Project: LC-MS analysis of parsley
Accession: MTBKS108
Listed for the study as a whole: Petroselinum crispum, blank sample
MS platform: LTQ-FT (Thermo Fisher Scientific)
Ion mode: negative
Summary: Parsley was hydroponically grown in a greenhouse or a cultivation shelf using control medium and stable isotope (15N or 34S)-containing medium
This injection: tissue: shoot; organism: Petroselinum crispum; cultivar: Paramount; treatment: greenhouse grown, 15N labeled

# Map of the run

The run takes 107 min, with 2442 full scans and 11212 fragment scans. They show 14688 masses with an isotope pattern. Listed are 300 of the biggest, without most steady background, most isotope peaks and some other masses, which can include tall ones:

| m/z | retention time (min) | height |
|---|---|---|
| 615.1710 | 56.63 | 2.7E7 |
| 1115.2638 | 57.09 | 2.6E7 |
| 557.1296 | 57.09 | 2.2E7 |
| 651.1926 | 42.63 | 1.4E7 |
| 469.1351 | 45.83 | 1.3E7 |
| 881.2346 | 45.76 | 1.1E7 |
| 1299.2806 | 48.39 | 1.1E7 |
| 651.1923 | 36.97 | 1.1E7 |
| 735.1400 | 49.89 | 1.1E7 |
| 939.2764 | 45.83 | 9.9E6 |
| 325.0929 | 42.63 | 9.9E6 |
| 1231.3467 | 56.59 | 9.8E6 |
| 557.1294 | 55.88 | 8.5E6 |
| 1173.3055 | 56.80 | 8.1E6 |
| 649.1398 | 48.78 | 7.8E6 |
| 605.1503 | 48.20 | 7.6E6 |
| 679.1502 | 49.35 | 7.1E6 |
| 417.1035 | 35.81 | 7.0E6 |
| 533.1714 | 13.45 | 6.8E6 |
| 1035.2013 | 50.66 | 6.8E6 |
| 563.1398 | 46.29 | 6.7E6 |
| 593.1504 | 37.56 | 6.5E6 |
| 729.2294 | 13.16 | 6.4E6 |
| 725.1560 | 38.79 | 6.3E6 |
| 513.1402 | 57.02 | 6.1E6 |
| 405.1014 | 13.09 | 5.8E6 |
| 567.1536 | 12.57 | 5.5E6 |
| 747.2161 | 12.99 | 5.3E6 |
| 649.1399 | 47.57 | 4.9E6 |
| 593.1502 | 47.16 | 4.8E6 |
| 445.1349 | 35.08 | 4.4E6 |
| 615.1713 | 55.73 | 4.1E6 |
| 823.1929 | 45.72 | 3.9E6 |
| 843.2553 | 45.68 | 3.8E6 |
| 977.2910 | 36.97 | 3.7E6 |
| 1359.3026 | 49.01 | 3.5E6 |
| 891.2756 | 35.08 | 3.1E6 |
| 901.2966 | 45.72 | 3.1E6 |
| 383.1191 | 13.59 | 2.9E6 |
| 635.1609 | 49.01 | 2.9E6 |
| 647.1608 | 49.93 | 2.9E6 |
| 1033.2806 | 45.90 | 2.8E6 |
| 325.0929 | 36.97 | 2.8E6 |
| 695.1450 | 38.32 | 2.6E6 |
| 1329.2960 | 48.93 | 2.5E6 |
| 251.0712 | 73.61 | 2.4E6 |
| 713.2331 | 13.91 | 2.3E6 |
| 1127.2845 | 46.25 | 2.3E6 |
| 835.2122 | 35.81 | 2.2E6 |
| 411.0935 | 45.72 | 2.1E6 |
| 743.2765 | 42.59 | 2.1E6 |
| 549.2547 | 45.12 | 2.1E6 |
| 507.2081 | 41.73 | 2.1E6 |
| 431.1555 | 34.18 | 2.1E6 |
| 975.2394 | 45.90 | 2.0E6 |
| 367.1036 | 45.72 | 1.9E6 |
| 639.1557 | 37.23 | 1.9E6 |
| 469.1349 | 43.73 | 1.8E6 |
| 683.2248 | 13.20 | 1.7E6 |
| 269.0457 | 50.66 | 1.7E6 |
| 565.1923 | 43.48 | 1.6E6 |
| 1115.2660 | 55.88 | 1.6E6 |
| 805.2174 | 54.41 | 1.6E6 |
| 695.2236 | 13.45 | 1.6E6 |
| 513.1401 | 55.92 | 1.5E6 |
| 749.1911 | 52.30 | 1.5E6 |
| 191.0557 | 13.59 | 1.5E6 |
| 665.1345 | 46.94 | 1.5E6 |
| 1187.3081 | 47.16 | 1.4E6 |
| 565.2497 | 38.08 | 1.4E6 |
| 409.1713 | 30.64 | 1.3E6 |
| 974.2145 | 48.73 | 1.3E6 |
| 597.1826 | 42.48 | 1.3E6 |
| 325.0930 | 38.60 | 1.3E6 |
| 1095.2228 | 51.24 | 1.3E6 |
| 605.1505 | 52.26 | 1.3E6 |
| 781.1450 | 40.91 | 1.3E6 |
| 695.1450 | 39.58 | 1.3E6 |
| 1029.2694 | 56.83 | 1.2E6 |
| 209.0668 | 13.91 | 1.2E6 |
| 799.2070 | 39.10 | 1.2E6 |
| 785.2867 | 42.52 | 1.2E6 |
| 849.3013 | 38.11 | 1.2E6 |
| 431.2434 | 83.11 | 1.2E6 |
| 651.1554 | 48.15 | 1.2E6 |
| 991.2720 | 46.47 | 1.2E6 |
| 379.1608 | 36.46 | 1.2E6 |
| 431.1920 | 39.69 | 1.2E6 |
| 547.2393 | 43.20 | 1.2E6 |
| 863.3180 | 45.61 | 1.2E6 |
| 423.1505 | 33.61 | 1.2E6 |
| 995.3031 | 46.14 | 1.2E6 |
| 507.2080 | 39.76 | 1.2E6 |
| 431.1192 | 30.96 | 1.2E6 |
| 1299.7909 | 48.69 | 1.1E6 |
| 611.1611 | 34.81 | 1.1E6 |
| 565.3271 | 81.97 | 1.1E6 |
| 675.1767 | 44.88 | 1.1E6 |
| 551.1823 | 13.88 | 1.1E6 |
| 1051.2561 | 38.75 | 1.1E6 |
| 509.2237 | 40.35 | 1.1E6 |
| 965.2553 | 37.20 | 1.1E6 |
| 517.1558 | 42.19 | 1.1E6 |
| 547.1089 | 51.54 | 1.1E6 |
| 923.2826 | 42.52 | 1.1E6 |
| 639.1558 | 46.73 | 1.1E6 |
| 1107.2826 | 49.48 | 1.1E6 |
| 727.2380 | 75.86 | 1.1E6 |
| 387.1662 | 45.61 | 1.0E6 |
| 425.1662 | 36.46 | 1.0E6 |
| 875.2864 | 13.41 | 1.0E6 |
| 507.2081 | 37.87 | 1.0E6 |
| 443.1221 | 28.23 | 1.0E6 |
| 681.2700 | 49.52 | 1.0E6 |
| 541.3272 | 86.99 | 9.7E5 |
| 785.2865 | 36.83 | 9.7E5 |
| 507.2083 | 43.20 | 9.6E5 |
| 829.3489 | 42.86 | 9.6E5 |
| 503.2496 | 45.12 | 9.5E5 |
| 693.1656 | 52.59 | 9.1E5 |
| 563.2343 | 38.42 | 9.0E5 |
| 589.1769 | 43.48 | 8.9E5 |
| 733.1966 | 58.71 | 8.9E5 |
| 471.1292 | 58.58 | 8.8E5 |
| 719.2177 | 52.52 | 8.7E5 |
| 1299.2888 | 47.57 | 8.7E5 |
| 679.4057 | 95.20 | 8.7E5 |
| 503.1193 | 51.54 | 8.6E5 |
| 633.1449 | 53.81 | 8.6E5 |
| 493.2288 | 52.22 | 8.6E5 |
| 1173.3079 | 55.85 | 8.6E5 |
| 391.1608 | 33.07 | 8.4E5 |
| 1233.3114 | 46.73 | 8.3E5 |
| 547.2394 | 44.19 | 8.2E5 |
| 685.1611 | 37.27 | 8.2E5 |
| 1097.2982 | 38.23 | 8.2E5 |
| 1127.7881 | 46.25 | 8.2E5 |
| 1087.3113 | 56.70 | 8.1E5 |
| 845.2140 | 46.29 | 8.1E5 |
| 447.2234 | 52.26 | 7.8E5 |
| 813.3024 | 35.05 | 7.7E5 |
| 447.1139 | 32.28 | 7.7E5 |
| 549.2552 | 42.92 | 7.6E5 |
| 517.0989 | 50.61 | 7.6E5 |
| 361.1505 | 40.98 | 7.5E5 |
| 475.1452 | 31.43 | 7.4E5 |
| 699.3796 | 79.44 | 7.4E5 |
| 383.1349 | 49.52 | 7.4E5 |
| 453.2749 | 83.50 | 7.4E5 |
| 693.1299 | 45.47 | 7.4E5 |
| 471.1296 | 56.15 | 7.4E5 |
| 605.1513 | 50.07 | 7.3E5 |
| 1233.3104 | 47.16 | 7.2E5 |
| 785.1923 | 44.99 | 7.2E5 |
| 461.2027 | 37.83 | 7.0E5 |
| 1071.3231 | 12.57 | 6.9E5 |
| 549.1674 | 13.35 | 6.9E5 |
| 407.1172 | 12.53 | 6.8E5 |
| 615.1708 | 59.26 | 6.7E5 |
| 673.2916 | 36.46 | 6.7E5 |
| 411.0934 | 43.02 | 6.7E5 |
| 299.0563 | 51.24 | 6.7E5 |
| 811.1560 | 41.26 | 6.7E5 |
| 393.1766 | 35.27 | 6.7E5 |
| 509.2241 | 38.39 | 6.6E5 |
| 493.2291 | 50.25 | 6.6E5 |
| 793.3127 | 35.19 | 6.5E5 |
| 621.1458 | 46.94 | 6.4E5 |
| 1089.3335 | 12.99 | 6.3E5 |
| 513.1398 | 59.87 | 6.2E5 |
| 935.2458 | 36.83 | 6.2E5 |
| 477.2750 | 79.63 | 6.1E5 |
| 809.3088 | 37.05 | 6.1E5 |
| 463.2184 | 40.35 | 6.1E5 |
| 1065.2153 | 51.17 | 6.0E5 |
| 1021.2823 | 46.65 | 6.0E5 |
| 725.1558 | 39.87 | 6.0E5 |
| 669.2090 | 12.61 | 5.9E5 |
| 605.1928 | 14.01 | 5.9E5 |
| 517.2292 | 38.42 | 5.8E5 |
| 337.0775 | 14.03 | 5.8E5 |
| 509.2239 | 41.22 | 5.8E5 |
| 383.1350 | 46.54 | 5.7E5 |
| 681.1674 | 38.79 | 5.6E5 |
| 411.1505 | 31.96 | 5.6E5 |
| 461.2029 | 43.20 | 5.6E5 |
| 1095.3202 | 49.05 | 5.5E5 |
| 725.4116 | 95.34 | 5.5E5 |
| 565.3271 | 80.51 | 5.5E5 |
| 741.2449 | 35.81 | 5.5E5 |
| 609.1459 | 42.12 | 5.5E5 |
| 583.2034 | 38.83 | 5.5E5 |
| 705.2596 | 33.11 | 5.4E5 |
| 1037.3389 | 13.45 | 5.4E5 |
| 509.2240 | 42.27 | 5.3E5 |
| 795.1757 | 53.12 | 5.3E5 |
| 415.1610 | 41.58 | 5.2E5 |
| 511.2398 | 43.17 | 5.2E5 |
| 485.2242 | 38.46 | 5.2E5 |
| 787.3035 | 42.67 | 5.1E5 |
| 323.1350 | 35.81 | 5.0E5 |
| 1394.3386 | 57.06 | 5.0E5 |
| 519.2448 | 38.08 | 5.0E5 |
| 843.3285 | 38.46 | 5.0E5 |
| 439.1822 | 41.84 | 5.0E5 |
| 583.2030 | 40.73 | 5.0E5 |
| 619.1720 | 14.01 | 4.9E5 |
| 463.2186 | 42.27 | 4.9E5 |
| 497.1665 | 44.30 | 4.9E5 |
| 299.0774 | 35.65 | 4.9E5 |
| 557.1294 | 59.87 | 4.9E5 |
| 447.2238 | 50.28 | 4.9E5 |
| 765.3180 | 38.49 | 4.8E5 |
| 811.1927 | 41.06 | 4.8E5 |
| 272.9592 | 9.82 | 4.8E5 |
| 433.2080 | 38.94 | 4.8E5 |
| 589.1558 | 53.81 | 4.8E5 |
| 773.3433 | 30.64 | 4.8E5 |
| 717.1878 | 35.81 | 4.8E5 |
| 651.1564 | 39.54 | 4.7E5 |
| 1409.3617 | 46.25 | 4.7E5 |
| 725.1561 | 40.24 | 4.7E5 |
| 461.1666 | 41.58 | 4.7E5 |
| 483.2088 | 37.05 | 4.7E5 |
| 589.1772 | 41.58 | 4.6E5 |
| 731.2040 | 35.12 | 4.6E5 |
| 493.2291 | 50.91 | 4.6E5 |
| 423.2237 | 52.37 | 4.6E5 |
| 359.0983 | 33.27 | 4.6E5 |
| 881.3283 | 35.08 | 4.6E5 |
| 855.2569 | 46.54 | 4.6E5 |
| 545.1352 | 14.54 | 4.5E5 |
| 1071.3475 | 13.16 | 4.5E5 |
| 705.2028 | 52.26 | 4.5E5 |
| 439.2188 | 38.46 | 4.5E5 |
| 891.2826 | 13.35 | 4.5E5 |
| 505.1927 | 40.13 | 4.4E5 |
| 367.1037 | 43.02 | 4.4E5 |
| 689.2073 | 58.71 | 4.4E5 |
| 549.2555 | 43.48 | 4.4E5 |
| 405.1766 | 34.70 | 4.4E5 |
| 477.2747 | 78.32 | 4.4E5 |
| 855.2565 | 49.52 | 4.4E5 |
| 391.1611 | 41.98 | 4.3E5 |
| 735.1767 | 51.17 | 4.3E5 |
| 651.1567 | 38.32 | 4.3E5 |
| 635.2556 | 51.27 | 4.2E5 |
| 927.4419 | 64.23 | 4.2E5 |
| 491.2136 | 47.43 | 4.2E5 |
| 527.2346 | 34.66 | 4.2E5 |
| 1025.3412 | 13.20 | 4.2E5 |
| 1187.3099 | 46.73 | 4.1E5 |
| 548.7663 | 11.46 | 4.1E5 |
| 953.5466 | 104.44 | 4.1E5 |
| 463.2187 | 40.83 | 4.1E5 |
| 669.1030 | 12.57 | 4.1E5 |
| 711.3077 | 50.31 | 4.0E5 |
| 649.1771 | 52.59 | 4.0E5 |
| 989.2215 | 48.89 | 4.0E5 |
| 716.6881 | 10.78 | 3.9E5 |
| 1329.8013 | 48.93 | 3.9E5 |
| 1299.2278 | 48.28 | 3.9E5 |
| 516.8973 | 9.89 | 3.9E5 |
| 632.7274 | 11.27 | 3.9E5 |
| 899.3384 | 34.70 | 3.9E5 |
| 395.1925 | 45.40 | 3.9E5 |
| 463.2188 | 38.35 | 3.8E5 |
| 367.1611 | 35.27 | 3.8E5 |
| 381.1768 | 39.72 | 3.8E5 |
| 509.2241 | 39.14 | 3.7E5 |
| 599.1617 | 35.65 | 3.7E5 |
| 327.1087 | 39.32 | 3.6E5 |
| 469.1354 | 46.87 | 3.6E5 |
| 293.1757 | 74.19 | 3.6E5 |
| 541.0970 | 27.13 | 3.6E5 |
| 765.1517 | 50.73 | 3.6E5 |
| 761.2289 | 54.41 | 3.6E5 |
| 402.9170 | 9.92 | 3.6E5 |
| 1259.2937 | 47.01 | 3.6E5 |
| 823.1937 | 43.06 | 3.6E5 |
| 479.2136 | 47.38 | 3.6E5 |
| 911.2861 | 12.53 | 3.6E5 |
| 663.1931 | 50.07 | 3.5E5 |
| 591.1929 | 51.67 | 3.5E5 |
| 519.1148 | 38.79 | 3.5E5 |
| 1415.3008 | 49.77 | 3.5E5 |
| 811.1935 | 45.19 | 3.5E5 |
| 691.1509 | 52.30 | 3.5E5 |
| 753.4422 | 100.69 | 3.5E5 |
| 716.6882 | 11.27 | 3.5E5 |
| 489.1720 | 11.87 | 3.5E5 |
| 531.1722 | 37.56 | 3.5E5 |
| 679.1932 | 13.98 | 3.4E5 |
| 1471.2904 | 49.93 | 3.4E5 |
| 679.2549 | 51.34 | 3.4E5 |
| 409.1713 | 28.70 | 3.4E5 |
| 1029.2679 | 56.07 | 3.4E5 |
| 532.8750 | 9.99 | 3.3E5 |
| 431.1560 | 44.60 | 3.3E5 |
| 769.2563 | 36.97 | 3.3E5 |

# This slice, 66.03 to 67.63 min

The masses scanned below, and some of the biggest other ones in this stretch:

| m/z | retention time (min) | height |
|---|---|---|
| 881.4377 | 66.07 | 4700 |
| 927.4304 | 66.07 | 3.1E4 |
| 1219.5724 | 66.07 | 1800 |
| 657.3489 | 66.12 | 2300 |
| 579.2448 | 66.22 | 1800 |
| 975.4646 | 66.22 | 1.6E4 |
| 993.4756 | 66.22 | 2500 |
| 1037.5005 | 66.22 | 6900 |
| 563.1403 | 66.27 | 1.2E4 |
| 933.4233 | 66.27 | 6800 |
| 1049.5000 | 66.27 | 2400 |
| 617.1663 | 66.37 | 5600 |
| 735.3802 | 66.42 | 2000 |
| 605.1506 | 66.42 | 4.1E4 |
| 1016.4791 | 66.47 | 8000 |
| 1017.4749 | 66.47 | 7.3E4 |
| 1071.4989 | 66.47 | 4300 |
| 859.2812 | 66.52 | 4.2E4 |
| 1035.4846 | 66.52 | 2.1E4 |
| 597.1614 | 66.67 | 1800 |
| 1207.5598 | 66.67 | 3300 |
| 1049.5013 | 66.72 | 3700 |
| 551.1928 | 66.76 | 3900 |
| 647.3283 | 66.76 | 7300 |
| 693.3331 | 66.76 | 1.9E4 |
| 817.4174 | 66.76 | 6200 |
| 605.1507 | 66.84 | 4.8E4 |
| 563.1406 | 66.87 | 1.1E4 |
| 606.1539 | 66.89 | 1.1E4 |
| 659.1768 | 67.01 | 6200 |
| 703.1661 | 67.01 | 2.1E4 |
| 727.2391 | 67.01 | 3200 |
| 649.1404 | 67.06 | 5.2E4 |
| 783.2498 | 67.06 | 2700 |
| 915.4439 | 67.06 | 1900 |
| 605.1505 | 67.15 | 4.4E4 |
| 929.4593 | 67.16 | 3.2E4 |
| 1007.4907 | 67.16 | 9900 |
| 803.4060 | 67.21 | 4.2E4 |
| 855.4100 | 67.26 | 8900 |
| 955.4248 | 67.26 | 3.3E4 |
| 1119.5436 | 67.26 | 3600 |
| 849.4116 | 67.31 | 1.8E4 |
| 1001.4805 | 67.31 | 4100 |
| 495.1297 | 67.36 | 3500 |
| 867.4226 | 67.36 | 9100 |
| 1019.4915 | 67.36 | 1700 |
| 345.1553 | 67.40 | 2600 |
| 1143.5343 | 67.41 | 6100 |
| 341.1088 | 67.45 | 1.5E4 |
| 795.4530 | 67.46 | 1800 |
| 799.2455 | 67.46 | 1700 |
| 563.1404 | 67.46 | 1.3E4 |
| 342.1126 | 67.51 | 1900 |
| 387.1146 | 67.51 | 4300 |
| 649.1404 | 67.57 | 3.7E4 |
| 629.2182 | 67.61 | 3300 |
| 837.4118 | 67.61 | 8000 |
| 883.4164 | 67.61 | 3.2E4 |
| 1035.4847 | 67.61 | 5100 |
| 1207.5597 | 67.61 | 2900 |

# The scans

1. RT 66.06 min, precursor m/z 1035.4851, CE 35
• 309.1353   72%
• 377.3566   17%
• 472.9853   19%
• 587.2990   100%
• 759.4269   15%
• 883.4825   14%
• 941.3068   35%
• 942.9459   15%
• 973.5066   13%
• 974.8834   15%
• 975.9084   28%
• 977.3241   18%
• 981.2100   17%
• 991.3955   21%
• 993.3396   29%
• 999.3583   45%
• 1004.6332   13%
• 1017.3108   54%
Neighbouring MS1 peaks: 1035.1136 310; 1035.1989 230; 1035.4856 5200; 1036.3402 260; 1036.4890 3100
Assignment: Best ion formula, uncertain: C49H81O19P2-. Much of the strong signal is not assigned to this ion.

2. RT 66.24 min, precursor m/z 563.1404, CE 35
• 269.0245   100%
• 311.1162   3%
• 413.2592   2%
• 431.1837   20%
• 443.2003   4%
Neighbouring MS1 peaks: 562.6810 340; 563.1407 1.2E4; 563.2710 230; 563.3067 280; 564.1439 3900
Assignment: C26H27O14-; most likely C26H28O14 as [M-H]-. No structure assigned. This scan alone may not settle the call. Estimated probability 0.77.
Candidates for C26H28O14 [M-H]-, with the chance of each: 0.19 Apiin, O=c1cc(-c2ccc(O)cc2)oc2cc(OC3OC(CO)C(O)C(O)C3OC3OCC(O)(CO)C3O)cc(O)c12 | 0.03 O=c1cc(-c2ccc(O)cc2)oc2cc(OC3OC(CO)C(OC4OCC(O)(CO)C4O)C(O)C3O)cc(O)c12 | 0.03 O=c1cc(-c2ccc(OC3OC(CO)C(OC4OC(CO)C(O)C4O)C(O)C3O)cc2)oc2cc(O)cc(O)c12 | 0.03 lucidin 3-O-beta-primveroside, O=C1c2ccccc2C(=O)c2c1cc(OC1OC(COC3OCC(O)C(O)C3O)C(O)C(O)C1O)c(CO)c2O | 0.72 none of these

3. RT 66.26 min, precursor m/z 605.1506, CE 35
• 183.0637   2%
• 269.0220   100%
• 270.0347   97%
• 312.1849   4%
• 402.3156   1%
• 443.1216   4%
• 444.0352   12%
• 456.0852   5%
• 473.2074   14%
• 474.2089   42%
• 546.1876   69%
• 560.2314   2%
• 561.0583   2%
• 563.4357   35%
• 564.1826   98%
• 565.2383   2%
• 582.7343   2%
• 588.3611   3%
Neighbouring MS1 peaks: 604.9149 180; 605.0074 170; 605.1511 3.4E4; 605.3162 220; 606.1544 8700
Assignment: Best ion formula, uncertain: C28H29O15-. This scan alone may not settle the call. Much of the strong signal is not assigned to this ion.

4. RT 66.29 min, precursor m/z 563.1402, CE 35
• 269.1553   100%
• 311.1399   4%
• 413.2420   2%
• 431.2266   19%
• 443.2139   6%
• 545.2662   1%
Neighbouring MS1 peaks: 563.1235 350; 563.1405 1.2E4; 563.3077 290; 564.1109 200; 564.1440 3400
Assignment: C26H27O14-; most likely C26H28O14 as [M-H]-. No structure assigned. This scan alone may not settle the call. Estimated probability 0.77.
Candidates for C26H28O14 [M-H]-, with the chance of each: 0.19 Apiin, O=c1cc(-c2ccc(O)cc2)oc2cc(OC3OC(CO)C(O)C(O)C3OC3OCC(O)(CO)C3O)cc(O)c12 | 0.03 O=c1cc(-c2ccc(O)cc2)oc2cc(OC3OC(CO)C(OC4OCC(O)(CO)C4O)C(O)C3O)cc(O)c12 | 0.03 O=c1cc(-c2ccc(OC3OC(CO)C(OC4OC(CO)C(O)C4O)C(O)C3O)cc2)oc2cc(O)cc(O)c12 | 0.03 lucidin 3-O-beta-primveroside, O=C1c2ccccc2C(=O)c2c1cc(OC1OC(COC3OCC(O)C(O)C3O)C(O)C(O)C1O)c(CO)c2O | 0.72 none of these

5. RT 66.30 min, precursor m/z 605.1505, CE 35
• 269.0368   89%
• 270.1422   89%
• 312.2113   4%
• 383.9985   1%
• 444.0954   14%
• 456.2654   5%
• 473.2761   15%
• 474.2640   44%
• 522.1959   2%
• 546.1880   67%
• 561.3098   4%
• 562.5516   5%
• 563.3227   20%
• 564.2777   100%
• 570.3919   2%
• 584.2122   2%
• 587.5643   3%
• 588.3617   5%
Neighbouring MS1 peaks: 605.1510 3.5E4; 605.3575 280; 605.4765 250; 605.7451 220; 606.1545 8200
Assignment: Best ion formula, uncertain: C28H29O15-. This scan alone may not settle the call. Much of the strong signal is not assigned to this ion.

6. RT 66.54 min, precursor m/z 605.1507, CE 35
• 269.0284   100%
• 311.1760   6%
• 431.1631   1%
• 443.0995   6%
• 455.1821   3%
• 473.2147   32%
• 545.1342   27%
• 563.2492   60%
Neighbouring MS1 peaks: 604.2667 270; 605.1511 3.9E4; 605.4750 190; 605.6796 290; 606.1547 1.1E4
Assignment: Best ion formula, uncertain: C28H29O15-. This scan alone may not settle the call.

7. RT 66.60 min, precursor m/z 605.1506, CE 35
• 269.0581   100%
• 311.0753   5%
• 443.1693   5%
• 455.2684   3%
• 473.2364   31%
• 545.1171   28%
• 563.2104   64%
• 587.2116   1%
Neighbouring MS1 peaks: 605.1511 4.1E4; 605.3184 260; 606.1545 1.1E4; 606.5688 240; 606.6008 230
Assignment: Best ion formula, uncertain: C28H29O15-. This scan alone may not settle the call. Much of the strong signal is not assigned to this ion.

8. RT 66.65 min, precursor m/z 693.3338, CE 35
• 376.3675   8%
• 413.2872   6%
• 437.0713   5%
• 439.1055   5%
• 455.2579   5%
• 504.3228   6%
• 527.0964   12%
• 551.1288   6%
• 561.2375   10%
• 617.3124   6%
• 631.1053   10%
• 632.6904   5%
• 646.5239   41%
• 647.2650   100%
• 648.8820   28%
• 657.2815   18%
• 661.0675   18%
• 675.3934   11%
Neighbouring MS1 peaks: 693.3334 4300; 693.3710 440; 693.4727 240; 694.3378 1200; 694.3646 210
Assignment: Best ion formula, uncertain: C32H53O16-. This scan alone may not settle the call. Much of the strong signal is not assigned to this ion.

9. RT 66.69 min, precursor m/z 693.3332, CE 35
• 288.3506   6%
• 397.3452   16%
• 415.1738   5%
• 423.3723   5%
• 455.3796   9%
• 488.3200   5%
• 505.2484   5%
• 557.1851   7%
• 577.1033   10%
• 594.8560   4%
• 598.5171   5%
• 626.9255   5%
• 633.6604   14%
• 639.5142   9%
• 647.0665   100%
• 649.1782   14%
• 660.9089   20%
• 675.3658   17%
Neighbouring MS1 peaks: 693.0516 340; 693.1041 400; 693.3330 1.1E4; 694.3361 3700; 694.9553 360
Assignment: Best ion formula, uncertain: C32H53O16-. This scan alone may not settle the call. Much of the strong signal is not assigned to this ion.

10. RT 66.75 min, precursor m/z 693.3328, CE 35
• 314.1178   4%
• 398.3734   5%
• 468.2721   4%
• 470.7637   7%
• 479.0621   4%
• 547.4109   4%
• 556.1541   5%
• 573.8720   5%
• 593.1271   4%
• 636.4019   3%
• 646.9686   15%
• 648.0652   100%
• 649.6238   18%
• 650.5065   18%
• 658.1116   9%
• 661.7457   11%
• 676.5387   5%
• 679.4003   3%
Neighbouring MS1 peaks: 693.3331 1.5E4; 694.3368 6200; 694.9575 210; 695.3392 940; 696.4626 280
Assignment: Best ion formula, uncertain: C32H53O16-. This scan alone may not settle the call. Much of the strong signal is not assigned to this ion.

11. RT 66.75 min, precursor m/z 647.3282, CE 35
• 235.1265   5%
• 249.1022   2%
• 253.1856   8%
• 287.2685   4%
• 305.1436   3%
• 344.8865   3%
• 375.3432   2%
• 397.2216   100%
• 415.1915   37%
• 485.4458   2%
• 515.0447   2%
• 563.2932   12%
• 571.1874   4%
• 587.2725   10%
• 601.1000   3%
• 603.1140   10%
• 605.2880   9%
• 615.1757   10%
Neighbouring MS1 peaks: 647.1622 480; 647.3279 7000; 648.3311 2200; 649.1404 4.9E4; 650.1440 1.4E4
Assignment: Best ion formula, uncertain: C31H51O14-. This ion alone may not settle the call. Estimated probability 0.74.

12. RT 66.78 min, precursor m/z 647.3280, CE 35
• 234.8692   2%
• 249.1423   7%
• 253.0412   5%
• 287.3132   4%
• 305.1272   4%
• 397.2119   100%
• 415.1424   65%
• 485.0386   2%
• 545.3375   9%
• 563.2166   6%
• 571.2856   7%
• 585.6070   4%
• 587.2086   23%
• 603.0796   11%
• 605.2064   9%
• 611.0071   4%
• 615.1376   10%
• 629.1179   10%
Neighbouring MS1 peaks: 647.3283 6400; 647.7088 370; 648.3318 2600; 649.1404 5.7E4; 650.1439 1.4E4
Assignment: Best ion formula, uncertain: C31H51O14-. This ion alone may not settle the call.

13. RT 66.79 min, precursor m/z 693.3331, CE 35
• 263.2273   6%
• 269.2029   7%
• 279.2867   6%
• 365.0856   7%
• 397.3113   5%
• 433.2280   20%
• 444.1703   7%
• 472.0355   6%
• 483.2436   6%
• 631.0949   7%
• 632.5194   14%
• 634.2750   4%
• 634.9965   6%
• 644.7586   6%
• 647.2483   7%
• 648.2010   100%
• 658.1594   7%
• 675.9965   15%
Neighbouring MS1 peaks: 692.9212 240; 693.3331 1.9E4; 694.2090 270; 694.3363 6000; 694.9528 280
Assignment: Best ion formula, uncertain: C32H53O16-. This scan alone may not settle the call. Much of the strong signal is not assigned to this ion.

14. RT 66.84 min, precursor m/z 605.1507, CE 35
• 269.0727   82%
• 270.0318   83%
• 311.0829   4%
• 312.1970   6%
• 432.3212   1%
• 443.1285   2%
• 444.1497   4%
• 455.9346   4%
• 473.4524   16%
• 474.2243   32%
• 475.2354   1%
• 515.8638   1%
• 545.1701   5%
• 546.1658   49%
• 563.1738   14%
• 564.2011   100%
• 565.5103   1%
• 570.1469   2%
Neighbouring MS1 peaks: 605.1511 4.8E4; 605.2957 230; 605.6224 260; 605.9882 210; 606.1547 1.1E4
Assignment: The ion is C28H29O15-. This scan alone may not settle the call. Much of the strong signal is not assigned to this ion.

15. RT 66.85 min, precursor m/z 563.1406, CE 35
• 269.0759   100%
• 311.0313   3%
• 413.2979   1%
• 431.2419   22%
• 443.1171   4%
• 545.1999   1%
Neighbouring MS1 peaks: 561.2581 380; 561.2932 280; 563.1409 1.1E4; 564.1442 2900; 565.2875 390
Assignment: The ion is C26H27O14-. This scan alone may not settle the call. Much of the strong signal is not assigned to this ion.

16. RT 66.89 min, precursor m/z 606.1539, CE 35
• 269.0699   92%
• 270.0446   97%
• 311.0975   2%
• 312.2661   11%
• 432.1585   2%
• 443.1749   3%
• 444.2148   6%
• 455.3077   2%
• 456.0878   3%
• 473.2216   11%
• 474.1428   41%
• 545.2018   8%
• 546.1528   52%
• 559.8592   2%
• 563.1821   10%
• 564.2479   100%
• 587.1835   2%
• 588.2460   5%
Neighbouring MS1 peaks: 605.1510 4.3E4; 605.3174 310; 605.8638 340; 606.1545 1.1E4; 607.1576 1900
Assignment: The ion is C28H29O15-. What was isolated is the M+1 isotope of that ion.

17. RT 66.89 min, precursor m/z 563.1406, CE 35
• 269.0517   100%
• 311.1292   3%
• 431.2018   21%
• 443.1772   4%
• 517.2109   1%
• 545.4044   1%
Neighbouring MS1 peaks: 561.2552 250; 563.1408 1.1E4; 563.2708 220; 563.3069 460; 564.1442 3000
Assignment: C26H27O14-; most likely C26H28O14 as [M-H]-. No structure assigned. Estimated probability 0.79.

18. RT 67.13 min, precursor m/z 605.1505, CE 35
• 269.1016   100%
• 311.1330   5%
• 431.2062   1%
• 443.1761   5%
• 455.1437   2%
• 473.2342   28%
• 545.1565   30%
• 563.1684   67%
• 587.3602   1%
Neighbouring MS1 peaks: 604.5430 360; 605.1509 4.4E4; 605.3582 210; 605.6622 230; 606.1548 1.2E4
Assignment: The ion is C28H29O15-. This scan alone may not settle the call.

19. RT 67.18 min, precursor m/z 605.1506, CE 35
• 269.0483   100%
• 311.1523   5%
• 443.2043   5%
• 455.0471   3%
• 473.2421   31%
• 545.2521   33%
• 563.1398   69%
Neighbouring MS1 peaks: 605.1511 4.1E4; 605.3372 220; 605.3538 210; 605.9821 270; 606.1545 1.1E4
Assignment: Mass differences fit C2H2O to 563.1398. C28H29O15-; most likely C28H30O15 as [M-H]-. No structure assigned. Much of the strong signal is not assigned to this ion.

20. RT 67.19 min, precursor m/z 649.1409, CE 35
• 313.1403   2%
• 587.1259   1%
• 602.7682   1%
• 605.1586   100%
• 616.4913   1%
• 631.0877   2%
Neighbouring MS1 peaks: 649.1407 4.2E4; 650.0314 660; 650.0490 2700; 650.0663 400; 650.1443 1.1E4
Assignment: Tentative formulas, best first: C21H35N2O17P2-, score 0.38.

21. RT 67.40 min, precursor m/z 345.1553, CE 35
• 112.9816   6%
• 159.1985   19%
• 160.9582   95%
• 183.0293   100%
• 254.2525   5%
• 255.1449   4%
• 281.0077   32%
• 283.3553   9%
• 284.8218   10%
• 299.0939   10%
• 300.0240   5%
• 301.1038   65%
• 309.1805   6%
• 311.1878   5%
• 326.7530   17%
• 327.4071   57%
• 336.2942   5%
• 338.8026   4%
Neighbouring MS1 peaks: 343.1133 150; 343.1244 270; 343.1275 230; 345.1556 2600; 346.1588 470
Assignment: Best ion formula, uncertain: C16H25O8-. Much of the strong signal is not assigned to this ion.

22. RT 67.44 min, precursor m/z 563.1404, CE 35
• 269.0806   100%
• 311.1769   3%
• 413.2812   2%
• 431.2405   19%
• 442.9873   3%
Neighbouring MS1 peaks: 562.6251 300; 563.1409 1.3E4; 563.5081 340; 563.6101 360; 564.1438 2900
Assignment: The ion is C26H27O14-. This scan alone may not settle the call.

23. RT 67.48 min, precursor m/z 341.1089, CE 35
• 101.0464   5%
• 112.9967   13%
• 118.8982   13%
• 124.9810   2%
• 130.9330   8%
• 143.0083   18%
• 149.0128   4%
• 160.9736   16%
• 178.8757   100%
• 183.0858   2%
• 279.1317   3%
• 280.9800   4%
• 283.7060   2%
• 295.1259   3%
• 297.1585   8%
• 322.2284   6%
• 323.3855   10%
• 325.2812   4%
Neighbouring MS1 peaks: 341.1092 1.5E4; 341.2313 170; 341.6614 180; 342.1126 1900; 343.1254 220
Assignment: Best ion formula, uncertain: C12H21O11-. Much of the strong signal is not assigned to this ion.

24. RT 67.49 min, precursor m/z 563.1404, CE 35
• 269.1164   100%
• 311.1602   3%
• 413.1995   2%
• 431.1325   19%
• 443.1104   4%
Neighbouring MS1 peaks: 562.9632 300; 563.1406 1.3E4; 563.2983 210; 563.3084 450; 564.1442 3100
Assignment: The ion is C26H27O14-. This scan alone may not settle the call.

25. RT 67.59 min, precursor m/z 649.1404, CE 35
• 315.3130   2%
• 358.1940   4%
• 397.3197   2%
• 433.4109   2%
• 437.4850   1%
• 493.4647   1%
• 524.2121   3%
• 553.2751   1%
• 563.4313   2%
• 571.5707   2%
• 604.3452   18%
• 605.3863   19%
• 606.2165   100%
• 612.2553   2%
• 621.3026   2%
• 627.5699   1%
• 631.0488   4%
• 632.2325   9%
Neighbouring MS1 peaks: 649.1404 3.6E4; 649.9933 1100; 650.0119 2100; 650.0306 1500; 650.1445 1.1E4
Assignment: Best ion formula, uncertain: C29H29O17-. This scan alone may not settle the call. Much of the strong signal is not assigned to this ion.

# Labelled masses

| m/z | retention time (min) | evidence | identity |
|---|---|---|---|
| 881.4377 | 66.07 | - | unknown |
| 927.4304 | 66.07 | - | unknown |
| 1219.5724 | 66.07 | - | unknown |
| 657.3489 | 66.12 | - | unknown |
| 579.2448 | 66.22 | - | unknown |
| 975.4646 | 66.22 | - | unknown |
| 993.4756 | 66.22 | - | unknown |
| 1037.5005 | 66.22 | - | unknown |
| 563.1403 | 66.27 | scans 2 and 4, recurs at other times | probably C26H28O14 [M-H]- (perhaps background, or a peak's tail) |
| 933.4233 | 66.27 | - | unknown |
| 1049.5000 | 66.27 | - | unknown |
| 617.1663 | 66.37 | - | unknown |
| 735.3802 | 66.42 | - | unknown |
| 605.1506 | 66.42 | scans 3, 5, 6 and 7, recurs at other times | tentatively C28H29O15- (the spectrum may be mixed) (perhaps background, or a peak's tail) |
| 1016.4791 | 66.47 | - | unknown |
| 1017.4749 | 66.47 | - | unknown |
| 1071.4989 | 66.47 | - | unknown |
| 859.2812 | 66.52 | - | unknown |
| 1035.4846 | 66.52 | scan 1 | tentatively C49H81O19P2- (the spectrum may be mixed) |
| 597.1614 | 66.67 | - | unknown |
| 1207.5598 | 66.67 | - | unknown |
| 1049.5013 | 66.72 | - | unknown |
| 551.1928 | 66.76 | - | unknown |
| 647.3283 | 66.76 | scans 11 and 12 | tentatively C31H51O14- |
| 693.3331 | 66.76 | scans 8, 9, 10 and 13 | tentatively C32H53O16- (the spectrum may be mixed) |
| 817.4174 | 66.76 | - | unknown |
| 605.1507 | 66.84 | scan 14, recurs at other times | probably C28H29O15- (the spectrum may be mixed) (perhaps background, or a peak's tail) |
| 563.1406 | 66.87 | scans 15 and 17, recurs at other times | probably C26H28O14 [M-H]- (perhaps background, or a peak's tail) |
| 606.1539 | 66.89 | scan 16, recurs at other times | perhaps an isotope peak of C28H29O15- (perhaps background, or a peak's tail) |
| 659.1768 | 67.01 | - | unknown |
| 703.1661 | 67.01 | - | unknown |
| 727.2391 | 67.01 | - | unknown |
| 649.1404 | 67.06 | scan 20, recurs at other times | unknown (perhaps background, or a peak's tail) |
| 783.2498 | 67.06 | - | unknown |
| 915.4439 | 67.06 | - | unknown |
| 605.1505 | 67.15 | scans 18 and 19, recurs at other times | probably C28H30O15 [M-H]- (the spectrum may be mixed) (perhaps background, or a peak's tail) |
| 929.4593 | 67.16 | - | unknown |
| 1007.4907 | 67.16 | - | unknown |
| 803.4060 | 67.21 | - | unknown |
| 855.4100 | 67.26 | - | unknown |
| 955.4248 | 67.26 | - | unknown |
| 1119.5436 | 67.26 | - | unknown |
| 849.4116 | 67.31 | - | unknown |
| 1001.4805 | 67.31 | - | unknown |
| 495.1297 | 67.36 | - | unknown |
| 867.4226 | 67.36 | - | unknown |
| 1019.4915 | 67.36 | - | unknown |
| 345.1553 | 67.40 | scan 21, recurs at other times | tentatively C16H25O8- (the spectrum may be mixed) (perhaps background, or a peak's tail) |
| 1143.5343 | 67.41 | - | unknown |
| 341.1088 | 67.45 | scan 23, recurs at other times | tentatively C12H21O11- (the spectrum may be mixed) (perhaps background, or a peak's tail) |
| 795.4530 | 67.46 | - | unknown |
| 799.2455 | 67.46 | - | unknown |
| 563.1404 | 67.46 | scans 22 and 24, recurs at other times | probably C26H27O14- (perhaps background, or a peak's tail) |
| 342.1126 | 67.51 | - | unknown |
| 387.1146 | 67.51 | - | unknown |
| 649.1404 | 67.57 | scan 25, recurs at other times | tentatively C29H29O17- (the spectrum may be mixed) (perhaps background, or a peak's tail) |
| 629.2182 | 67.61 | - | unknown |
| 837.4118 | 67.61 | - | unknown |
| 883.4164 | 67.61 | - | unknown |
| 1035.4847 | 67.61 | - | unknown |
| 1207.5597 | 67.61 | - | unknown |